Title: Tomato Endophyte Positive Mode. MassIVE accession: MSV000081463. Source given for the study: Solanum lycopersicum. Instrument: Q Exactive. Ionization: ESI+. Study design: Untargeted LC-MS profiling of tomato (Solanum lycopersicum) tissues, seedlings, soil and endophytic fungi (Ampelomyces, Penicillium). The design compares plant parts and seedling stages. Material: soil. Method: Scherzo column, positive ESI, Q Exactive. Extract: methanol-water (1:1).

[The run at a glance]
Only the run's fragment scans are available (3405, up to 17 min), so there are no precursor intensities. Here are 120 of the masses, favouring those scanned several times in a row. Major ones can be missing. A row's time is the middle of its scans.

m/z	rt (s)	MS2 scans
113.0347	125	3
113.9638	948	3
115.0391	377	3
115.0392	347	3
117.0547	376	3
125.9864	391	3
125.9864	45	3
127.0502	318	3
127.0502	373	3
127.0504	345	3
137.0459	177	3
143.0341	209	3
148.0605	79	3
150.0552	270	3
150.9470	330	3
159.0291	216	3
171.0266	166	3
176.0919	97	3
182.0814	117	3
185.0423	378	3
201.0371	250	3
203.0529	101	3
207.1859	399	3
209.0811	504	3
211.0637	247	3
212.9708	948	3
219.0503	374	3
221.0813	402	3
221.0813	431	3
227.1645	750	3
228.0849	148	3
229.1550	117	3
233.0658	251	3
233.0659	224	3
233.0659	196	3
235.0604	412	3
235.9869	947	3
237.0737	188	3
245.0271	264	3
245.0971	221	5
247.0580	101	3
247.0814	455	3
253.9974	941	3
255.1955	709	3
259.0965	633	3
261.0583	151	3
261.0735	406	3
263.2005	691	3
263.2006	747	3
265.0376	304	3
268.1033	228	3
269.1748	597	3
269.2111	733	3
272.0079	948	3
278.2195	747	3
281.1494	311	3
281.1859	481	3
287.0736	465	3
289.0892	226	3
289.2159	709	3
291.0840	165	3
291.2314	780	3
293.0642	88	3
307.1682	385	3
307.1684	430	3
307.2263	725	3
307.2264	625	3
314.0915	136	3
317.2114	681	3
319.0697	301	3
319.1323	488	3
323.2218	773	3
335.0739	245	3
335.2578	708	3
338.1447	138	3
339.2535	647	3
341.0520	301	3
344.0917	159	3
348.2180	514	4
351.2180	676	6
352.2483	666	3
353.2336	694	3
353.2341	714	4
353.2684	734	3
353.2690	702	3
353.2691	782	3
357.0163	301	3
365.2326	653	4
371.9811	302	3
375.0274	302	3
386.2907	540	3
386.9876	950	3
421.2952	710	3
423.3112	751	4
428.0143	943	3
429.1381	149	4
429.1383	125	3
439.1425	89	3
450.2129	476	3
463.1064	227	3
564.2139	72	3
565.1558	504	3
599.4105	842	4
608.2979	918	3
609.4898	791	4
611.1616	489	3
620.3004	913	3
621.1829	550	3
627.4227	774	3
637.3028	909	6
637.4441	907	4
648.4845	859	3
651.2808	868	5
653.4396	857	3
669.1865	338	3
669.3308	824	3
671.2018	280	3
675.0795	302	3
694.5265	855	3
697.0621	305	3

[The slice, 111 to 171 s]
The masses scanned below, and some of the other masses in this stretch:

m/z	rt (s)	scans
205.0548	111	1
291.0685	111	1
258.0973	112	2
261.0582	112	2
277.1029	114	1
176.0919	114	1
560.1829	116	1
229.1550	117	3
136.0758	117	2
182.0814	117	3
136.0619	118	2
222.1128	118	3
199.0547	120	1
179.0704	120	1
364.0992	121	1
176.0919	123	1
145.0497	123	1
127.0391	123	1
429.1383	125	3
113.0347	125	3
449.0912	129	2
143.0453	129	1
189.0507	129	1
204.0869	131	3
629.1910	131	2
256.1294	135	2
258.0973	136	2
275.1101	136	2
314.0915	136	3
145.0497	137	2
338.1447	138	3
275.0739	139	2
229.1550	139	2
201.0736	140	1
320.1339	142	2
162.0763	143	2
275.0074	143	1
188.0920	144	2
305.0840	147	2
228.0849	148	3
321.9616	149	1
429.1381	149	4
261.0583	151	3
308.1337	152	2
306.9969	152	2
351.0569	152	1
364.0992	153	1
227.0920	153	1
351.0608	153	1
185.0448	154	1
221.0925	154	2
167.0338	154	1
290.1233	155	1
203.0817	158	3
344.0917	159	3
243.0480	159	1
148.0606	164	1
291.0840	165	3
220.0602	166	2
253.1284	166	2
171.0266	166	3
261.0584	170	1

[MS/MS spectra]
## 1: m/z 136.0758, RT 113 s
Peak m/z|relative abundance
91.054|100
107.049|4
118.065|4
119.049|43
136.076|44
Composition C8H10NO+; not identified further. Possibly formed in the source. Estimated probability 1.00.
Peak assignments:
  91.054 C7H7+ (loss of CH3NO)
  118.065 C8H8N+ (loss of H2O)
  119.049 C8H7O+ (loss of NH3)
  136.076 C8H10NO+ precursor

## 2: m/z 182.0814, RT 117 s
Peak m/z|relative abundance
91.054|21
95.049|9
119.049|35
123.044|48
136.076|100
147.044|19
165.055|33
Composition C9H12NO3+; not identified further. Estimated probability 1.00. Class: Carboxylic acids and derivatives.
Peak assignments:
  91.054 C7H7+ (loss of C2H5NO3)
  95.049 C6H7O+ (loss of C3H5NO2)
  119.049 C8H7O+ (loss of CH5NO2)
  123.044 C7H7O2+ (loss of C2H5NO)
  136.076 C8H10NO+ (loss of CH2O2)
  147.044 C9H7O2+ (loss of H2O + NH3)
  165.055 C9H9O3+ (loss of NH3)

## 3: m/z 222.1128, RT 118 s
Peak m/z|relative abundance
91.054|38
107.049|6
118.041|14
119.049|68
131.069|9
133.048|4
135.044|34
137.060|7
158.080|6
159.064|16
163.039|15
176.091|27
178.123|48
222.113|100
Composition C12H16NO3+; not identified further. Estimated probability 1.00.
Peak assignments:
  91.054 C7H7+ (loss of C5H9NO3)
  107.049 C7H7O+ (loss of C5H9NO2)
  118.041 C8H6O+•
  119.049 C8H7O+ (loss of C4H9NO2)
  135.044 C8H7O2+ (loss of C4H9NO)
  137.060 C8H9O2+ (loss of C4H7NO)
  158.080 C7H12NO3+ (loss of C5H4)
  163.039 C9H7O3+ (loss of C3H9N)
  178.123 C11H16NO+ (loss of CO2)
  222.113 C12H16NO3+ precursor

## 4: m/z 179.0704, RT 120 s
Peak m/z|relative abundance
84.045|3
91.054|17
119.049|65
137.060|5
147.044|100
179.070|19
Composition C10H11O3+; not identified further. Estimated probability 1.00.
Peak assignments:
  91.054 C7H7+ (loss of C3H4O3)
  119.049 C8H7O+ (loss of C2H4O2)
  137.060 C8H9O2+ (loss of C2H2O)
  147.044 C9H7O2+ (loss of CH4O)
  179.070 C10H11O3+ precursor

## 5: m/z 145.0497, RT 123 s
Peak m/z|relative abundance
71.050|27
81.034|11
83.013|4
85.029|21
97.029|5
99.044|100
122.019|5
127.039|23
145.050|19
Composition C6H9O4+; not identified further. Estimated probability 1.00.
Peak assignments:
  71.050 C4H7O+ (loss of C2H2O3)
  81.034 C5H5O+ (loss of CH2O2 + H2O)
  85.029 C4H5O2+ (loss of C2H4O2)
  97.029 C5H5O2+ (loss of CH4O2)
  99.044 C5H7O2+ (loss of CH2O2)
  127.039 C6H7O3+ (loss of H2O)
  145.050 C6H9O4+ precursor

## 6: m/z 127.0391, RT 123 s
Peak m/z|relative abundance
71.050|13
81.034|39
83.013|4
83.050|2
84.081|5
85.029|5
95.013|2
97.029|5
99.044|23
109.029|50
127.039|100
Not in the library, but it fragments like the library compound (Cc1cc(O)c(C)o1) offset by +13.9793 = +O -H2. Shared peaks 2, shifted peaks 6. Likely C6H6O3, observed as [M+H]+. Reads as CH2 oxidized to a carbonyl. The formula is firmer than the structure.
Peak assignments:
  71.050 C4H7O+ (loss of C2O2)
  81.034 C5H5O+ (loss of CH2O2)
  83.013 C4H3O2+ (loss of C2H4O)
  85.029 C4H5O2+ (loss of C2H2O)
  99.044 C5H7O2+ (loss of CO)
  109.029 C6H5O2+ (loss of H2O)
  127.039 C6H7O3+ precursor

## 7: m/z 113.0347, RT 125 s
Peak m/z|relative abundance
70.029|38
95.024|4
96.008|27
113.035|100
Composition C4H5N2O2+; not identified further. Estimated probability 1.00.
Peak assignments:
  70.029 C3H4NO+ (loss of HNCO)
  95.024 C4H3N2O+ (loss of H2O)
  96.008 C4H2NO2+ (loss of NH3)
  113.035 C4H5N2O2+ precursor

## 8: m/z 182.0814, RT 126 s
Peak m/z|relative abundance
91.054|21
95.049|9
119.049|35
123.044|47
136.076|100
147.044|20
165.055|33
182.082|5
Composition C9H12NO3+; not identified further. Estimated probability 1.00. Class: Carboxylic acids and derivatives.
Peak assignments:
  91.054 C7H7+ (loss of C2H5NO3)
  95.049 C6H7O+ (loss of C3H5NO2)
  119.049 C8H7O+ (loss of CH5NO2)
  123.044 C7H7O2+ (loss of C2H5NO)
  136.076 C8H10NO+ (loss of CH2O2)
  147.044 C9H7O2+ (loss of H2O + NH3)
  165.055 C9H9O3+ (loss of NH3)
  182.082 C9H12NO3+ precursor

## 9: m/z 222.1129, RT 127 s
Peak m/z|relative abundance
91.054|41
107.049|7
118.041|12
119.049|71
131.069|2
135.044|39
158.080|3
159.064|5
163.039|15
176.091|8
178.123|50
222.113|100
Composition C12H16NO3+; not identified further. Estimated probability 1.00.
Peak assignments:
  91.054 C7H7+ (loss of C5H9NO3)
  107.049 C7H7O+ (loss of C5H9NO2)
  118.041 C8H6O+•
  119.049 C8H7O+ (loss of C4H9NO2)
  135.044 C8H7O2+ (loss of C4H9NO)
  163.039 C9H7O3+ (loss of C3H9N)
  178.123 C11H16NO+ (loss of CO2)
  222.113 C12H16NO3+ precursor

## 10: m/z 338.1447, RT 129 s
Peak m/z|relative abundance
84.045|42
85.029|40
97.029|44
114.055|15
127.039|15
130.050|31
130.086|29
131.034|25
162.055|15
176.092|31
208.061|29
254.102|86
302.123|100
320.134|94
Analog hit: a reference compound | O=CC(NC(CCC(=O)O)C(=O)O)C(O)C(O)C(O)CO | [M+H]+ | delta +28.0313 | +C2H4. 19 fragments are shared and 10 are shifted. So [M+H]+ of C13H23NO9. The scaffold is a hypothesis.
Peak assignments:
  84.045 C4H6NO+
  85.029 C4H5O2+
  97.029 C5H5O2+
  114.055 C5H8NO2+
  127.039 C6H7O3+
  130.050 C5H8NO3+
  130.086 C6H12NO2+
  176.092 C7H14NO4+ (loss of C6H10O5)
  208.061 C10H10NO4+
  254.102 C12H16NO5+
  302.123 C13H20NO7+ (loss of 2 H2O)
  320.134 C13H22NO8+ (loss of H2O)

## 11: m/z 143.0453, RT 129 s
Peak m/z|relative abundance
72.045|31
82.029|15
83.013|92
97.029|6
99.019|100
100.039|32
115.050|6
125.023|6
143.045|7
Composition C5H7N2O3+; not identified further. Possibly formed in the source. Estimated probability 1.00.
Peak assignments:
  72.045 C3H6NO+ (loss of C2HNO2)
  82.029 C4H4NO+ (loss of CH3NO2)
  83.013 C4H3O2+ (loss of CH4N2O)
  99.019 C3H3N2O2+ (loss of C2H4O)
  100.039 C4H6NO2+ (loss of HNCO)
  115.050 C4H7N2O2+ (loss of CO)
  143.045 C5H7N2O3+ precursor

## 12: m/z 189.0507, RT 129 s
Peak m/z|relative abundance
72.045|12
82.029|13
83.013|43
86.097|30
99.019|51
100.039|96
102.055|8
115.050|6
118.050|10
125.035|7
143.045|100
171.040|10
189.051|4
Ion C6H9N2O5+, likely [M+H]+ of C6H8N2O5; structure open. Estimated probability 0.83.
Peak assignments:
  72.045 C3H6NO+ (loss of C3H3NO4)
  82.029 C4H4NO+ (loss of C2H5NO4)
  83.013 C4H3O2+ (loss of C2H6N2O3)
  99.019 C3H3N2O2+ (loss of C3H6O3)
  100.039 C4H6NO2+ (loss of C2H3NO3)
  102.055 C4H8NO2+ (loss of C2HNO3)
  115.050 C4H7N2O2+ (loss of C2H2O3)
  118.050 C4H8NO3+ (loss of C2HNO2)
  125.035 C5H5N2O2+ (loss of CH2O2 + H2O)
  143.045 C5H7N2O3+ (loss of CH2O2)
  171.040 C6H7N2O4+ (loss of H2O)
  189.051 C6H9N2O5+ precursor
Chance of each structure for C6H8N2O5 [M+H]+:
  O=C1NC(=O)C(CC(O)C(=O)O)N1 (in silico) 0.18
  other 0.82

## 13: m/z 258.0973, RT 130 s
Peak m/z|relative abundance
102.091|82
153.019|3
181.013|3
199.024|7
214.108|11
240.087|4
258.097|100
Composition C11H16NO6+; not identified further. Estimated probability 1.00.
Peak assignments:
  102.091 C5H12NO+ (loss of C6H4O5)
  199.024 C8H7O6+ (loss of C3H9N)
  214.108 C10H16NO4+ (loss of CO2)
  240.087 C11H14NO5+ (loss of H2O)
  258.097 C11H16NO6+ precursor

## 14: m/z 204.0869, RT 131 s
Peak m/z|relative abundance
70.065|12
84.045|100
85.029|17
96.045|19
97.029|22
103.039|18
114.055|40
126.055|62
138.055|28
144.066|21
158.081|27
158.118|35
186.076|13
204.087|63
Composition C8H14NO5+; not identified further. Estimated probability 1.00. Class: Organooxygen compounds.
Peak assignments:
  70.065 C4H8N+ (loss of C4H6O5)
  84.045 C4H6NO+ (loss of C4H8O4)
  85.029 C4H5O2+ (loss of C4H9NO3)
  96.045 C5H6NO+ (loss of C3H8O4)
  97.029 C5H5O2+ (loss of C3H9NO3)
  103.039 C4H7O3+ (loss of C4H7NO2)
  114.055 C5H8NO2+ (loss of C3H6O3)
  126.055 C6H8NO2+ (loss of C2H6O3)
  138.055 C7H8NO2+
  144.066 C6H10NO3+ (loss of C2H4O2)
  158.081 C7H12NO3+ (loss of CH2O2)
  186.076 C8H12NO4+ (loss of H2O)
  204.087 C8H14NO5+ precursor

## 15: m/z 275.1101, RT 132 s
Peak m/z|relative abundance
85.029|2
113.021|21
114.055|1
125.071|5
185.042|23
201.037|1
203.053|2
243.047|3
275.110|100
Ion C10H20NaO7+, likely [M+Na]+ of C10H20O7; structure open. Estimated probability 0.95. Class: Organooxygen compounds.
Peak assignments:
  85.029 C4H5O2+
  113.021 C3H6NaO3+ (loss of C7H14O4)
  185.042 C6H10NaO5+ (loss of C4H10O2)
  201.037 C6H10NaO6+ (loss of C4H10O)
  203.053 C6H12NaO6+ (loss of C4H8O)
  275.110 C10H20NaO7+ precursor

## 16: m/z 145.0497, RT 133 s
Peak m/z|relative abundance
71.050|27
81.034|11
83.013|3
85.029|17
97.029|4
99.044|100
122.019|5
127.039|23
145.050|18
Composition C6H9O4+; not identified further. Estimated probability 1.00.
Peak assignments:
  71.050 C4H7O+ (loss of C2H2O3)
  81.034 C5H5O+ (loss of CH2O2 + H2O)
  85.029 C4H5O2+ (loss of C2H4O2)
  97.029 C5H5O2+ (loss of CH4O2)
  99.044 C5H7O2+ (loss of CH2O2)
  127.039 C6H7O3+ (loss of H2O)
  145.050 C6H9O4+ precursor

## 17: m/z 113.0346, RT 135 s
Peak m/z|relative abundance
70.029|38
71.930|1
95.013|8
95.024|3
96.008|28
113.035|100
Composition C4H5N2O2+; not identified further. Estimated probability 1.00. Class: Diazines.
Peak assignments:
  70.029 C3H4NO+ (loss of HNCO)
  95.024 C4H3N2O+ (loss of H2O)
  96.008 C4H2NO2+ (loss of NH3)
  113.035 C4H5N2O2+ precursor

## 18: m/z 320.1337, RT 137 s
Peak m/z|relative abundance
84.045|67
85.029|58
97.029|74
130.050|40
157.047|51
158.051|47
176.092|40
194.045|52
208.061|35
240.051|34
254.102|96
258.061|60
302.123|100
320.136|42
Appears at about the same time as scan 10, and together they fit one molecule, C13H23NO9, as [M+H]+ there and [M+H-H2O]+ here. The ion is then C13H22NO8+.
Peak assignments:
  84.045 C4H6NO+
  85.029 C4H5O2+
  97.029 C5H5O2+
  130.050 C5H8NO3+ (loss of C8H14O5)
  176.092 C7H14NO4+ (loss of C6H8O4)
  208.061 C10H10NO4+
  240.051 C10H10NO6+
  254.102 C12H16NO5+
  258.061 C10H12NO7+
  302.123 C13H20NO7+ (loss of H2O)
  320.136 C13H22NO8+ precursor

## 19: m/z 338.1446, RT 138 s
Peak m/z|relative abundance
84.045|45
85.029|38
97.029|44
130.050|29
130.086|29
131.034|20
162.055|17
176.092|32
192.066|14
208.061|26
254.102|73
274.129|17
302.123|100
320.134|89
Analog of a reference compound (O=CC(NC(CCC(=O)O)C(=O)O)C(O)C(O)C(O)CO); mass difference +28.0313, +C2H4. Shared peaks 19, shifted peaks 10. Likely C13H23NO9, observed as [M+H]+. The scaffold is a hypothesis.
Peak assignments:
  84.045 C4H6NO+
  85.029 C4H5O2+
  97.029 C5H5O2+
  130.050 C5H8NO3+
  130.086 C6H12NO2+
  176.092 C7H14NO4+ (loss of C6H10O5)
  192.066 C10H10NO3+
  208.061 C10H10NO4+
  254.102 C12H16NO5+
  274.129 C12H20NO6+ (loss of CH2O2 + H2O)
  302.123 C13H20NO7+ (loss of 2 H2O)
  320.134 C13H22NO8+ (loss of H2O)

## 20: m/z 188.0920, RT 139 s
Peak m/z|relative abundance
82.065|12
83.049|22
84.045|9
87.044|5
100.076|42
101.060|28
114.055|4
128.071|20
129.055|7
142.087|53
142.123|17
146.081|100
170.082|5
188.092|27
Composition C8H14NO4+; not identified further. Estimated probability 1.00.
Peak assignments:
  82.065 C5H8N+ (loss of C3H6O4)
  83.049 C5H7O+ (loss of C3H7NO3)
  84.045 C4H6NO+ (loss of C4H8O3)
  87.044 C4H7O2+ (loss of C4H7NO2)
  100.076 C5H10NO+ (loss of C3H4O3)
  101.060 C5H9O2+ (loss of C3H5NO2)
  128.071 C6H10NO2+ (loss of C2H4O2)
  129.055 C6H9O3+ (loss of C2H5NO)
  142.087 C7H12NO2+ (loss of CH2O2)
  146.081 C6H12NO3+ (loss of C2H2O)
  170.082 C8H12NO3+ (loss of H2O)
  188.092 C8H14NO4+ precursor

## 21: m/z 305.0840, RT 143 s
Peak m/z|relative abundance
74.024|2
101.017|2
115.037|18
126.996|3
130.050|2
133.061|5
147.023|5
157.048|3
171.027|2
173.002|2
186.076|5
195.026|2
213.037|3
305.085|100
Ion C10H18NaO9+, likely [M+Na]+ of C10H18O9; structure open. Estimated probability 0.97.
Peak assignments:
  115.037 C3H8NaO3+ (loss of C7H10O6)
  157.048 C5H10NaO4+ (loss of C5H8O5)
  171.027 C5H8NaO5+ (loss of C5H10O4)
  213.037 C7H10NaO6+ (loss of C3H8O3)
  305.085 C10H18NaO9+ precursor

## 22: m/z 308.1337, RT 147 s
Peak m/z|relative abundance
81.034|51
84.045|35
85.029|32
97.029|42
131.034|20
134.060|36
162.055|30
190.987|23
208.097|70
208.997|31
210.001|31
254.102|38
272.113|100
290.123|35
Ion formula probably C12H22NO8+. This ion alone may not settle the call. Estimated probability 0.58.
Peak assignments:
  81.034 C5H5O+
  84.045 C4H6NO+
  85.029 C4H5O2+
  97.029 C5H5O2+
  131.034 C5H7O4+ (loss of C7H15NO4)
  134.060 C8H8NO+
  162.055 C9H8NO2+
  208.097 C11H14NO3+
  254.102 C12H16NO5+ (loss of 3 H2O)
  272.113 C12H18NO6+ (loss of 2 H2O)
  290.123 C12H20NO7+ (loss of H2O)

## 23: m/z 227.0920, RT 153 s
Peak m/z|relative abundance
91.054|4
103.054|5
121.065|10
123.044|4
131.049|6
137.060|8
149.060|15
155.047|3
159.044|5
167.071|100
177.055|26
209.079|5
Ion C11H15O5+, likely [M+H]+ of C11H14O5; structure open. Estimated probability 0.96.
Peak assignments:
  103.054 C8H7+ (loss of C3H8O5)
  121.065 C8H9O+ (loss of C3H6O4)
  131.049 C9H7O+
  137.060 C8H9O2+ (loss of C3H6O3)
  149.060 C9H9O2+ (loss of C2H6O3)
  159.044 C10H7O2+
  167.071 C9H11O3+ (loss of C2H4O2)
  177.055 C10H9O3+

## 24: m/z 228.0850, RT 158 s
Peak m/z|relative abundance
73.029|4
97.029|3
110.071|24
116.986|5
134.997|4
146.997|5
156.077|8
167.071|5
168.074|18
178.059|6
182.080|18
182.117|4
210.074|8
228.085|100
Ion formula probably C8H15NNaO5+. This scan alone may not settle the call.

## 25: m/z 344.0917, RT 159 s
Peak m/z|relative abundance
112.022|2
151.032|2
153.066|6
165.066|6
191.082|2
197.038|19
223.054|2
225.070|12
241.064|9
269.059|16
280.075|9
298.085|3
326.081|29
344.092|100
Ion C13H18N3O6S+, likely [M+H]+ of C13H17N3O6S; structure open. Estimated probability 0.72.
Peak assignments:
  112.022 C5H6NS+
  151.032 C7H7N2S+ (loss of C6H11NO6)
  153.066 C7H9N2O2+ (loss of C6H9NO4S)
  165.066 C8H9N2O2+ (loss of C5H9NO4S)
  191.082 C10H11N2O2+ (loss of C3H7NO4S)
  197.038 C8H9N2O2S+ (loss of C5H9NO4)
  223.054 C10H11N2O2S+ (loss of C3H7NO4)
  225.070 C10H13N2O2S+ (loss of C3H5NO4)
  241.064 C10H13N2O3S+ (loss of C3H5NO3)
  269.059 C11H13N2O4S+ (loss of C2H5NO2)
  280.075 C12H14N3O3S+ (loss of CH2O2 + H2O)
  298.085 C12H16N3O4S+ (loss of CH2O2)
  326.081 C13H16N3O5S+ (loss of H2O)
  344.092 C13H18N3O6S+ precursor

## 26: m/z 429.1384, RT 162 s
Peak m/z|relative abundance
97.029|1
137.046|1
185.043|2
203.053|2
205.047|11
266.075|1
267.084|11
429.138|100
Tentatively COc1cc(C(O)C(O)CO)cc(OC)c1OC1OC(CO)C(O)C(O)C1O or a related isomer (C17H26O11, [M+Na]+). Estimated probability 0.68. Class: Organooxygen compounds.
Peak assignments:
  97.029 C5H5O2+
  185.043 C6H10NaO5+
  203.053 C6H12NaO6+
  205.047 C9H10NaO4+
  267.084 C11H16NaO6+ (loss of C6H10O5)
  429.138 C17H26NaO11+ precursor

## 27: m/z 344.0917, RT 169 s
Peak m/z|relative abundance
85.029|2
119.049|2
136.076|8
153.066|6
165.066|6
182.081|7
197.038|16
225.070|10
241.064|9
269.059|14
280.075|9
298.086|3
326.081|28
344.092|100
Ion formula probably C13H18N3O6S+. This scan alone may not settle the call. Estimated probability 0.71.
Peak assignments:
  85.029 C4H5O2+
  119.049 C8H7O+
  136.076 C8H10NO+
  153.066 C7H9N2O2+ (loss of C6H9NO4S)
  165.066 C8H9N2O2+ (loss of C5H9NO4S)
  182.081 C9H12NO3+ (loss of C4H6N2O3S)
  197.038 C8H9N2O2S+ (loss of C5H9NO4)
  225.070 C10H13N2O2S+ (loss of C3H5NO4)
  241.064 C10H13N2O3S+ (loss of C3H5NO3)
  269.059 C11H13N2O4S+ (loss of C2H5NO2)
  280.075 C12H14N3O3S+ (loss of CH2O2 + H2O)
  298.086 C12H16N3O4S+ (loss of CH2O2)
  326.081 C13H16N3O5S+ (loss of H2O)
  344.092 C13H18N3O6S+ precursor

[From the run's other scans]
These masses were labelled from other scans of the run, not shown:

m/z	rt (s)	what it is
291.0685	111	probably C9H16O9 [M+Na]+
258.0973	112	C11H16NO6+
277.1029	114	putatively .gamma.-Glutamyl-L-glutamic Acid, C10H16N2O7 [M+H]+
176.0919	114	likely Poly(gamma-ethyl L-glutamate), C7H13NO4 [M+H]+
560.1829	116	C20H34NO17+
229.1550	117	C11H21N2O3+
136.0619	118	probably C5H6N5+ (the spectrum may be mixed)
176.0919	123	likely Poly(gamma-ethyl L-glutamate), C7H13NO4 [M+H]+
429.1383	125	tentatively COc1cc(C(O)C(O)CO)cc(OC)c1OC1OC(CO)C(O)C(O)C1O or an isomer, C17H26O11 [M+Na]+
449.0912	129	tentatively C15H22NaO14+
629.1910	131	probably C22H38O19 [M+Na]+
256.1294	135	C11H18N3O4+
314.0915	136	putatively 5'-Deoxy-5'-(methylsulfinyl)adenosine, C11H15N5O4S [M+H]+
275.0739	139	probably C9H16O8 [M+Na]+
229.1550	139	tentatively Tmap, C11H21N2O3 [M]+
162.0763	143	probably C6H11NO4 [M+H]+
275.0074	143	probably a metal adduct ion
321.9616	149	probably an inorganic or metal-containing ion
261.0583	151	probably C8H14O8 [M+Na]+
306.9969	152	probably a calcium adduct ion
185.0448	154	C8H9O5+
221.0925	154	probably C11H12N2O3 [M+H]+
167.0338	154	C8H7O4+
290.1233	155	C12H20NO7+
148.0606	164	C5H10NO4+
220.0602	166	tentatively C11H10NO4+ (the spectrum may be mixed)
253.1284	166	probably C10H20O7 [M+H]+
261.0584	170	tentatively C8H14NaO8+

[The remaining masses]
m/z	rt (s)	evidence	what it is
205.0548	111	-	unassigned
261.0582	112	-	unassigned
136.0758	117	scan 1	C8H10NO+
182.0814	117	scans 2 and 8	C9H12NO3+
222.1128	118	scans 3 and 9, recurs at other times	C12H16NO3+ (perhaps background, or a peak's tail)
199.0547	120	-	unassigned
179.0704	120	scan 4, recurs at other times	C10H11O3+ (perhaps background, or a peak's tail)
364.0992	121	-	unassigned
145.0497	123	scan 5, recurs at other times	C6H9O4+ (perhaps background, or a peak's tail)
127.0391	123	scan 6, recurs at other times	probably C6H6O3 [M+H]+ (perhaps background, or a peak's tail)
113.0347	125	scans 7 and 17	C4H5N2O2+
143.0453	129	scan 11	C5H7N2O3+
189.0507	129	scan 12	probably C6H8N2O5 [M+H]+
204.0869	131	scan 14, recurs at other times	C8H14NO5+ (perhaps background, or a peak's tail)
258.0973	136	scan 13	C11H16NO6+
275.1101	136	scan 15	probably C10H20O7 [M+Na]+
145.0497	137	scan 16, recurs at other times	C6H9O4+ (perhaps background, or a peak's tail)
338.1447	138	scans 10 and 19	probably C13H23NO9 [M+H]+
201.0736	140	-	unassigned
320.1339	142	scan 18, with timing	probably [M+H-H2O]+ of the molecule that gives 338.1447 (C13H23NO9)
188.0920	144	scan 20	C8H14NO4+
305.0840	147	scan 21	probably C10H18O9 [M+Na]+
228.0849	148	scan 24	tentatively C8H15NNaO5+
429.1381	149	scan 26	tentatively COc1cc(C(O)C(O)CO)cc(OC)c1OC1OC(CO)C(O)C(O)C1O or an isomer, C17H26O11 [M+Na]+
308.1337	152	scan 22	tentatively C12H22NO8+
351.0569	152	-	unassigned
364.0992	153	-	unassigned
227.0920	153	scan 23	probably C11H14O5 [M+H]+
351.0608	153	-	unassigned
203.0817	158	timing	probably [M+H-H2O]+ of the molecule that gives 221.0925 (C11H12N2O3)
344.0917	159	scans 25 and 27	probably C13H17N3O6S [M+H]+
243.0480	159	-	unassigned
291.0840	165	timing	probably [M+K]+ of the molecule that gives 253.1284 (C10H20O7)
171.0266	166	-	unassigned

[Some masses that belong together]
- At 138 s, 2 masses probably come from one molecule, C13H23NO9: 338.1447 [M+H]+ and 320.1339 [M+H-H2O]+.
- At 154 s, 2 masses probably come from one molecule, C11H12N2O3: 221.0925 [M+H]+ and 203.0817 [M+H-H2O]+.
- At 166 s, 2 masses probably come from one molecule, C10H20O7: 253.1284 [M+H]+ and 291.0840 [M+K]+.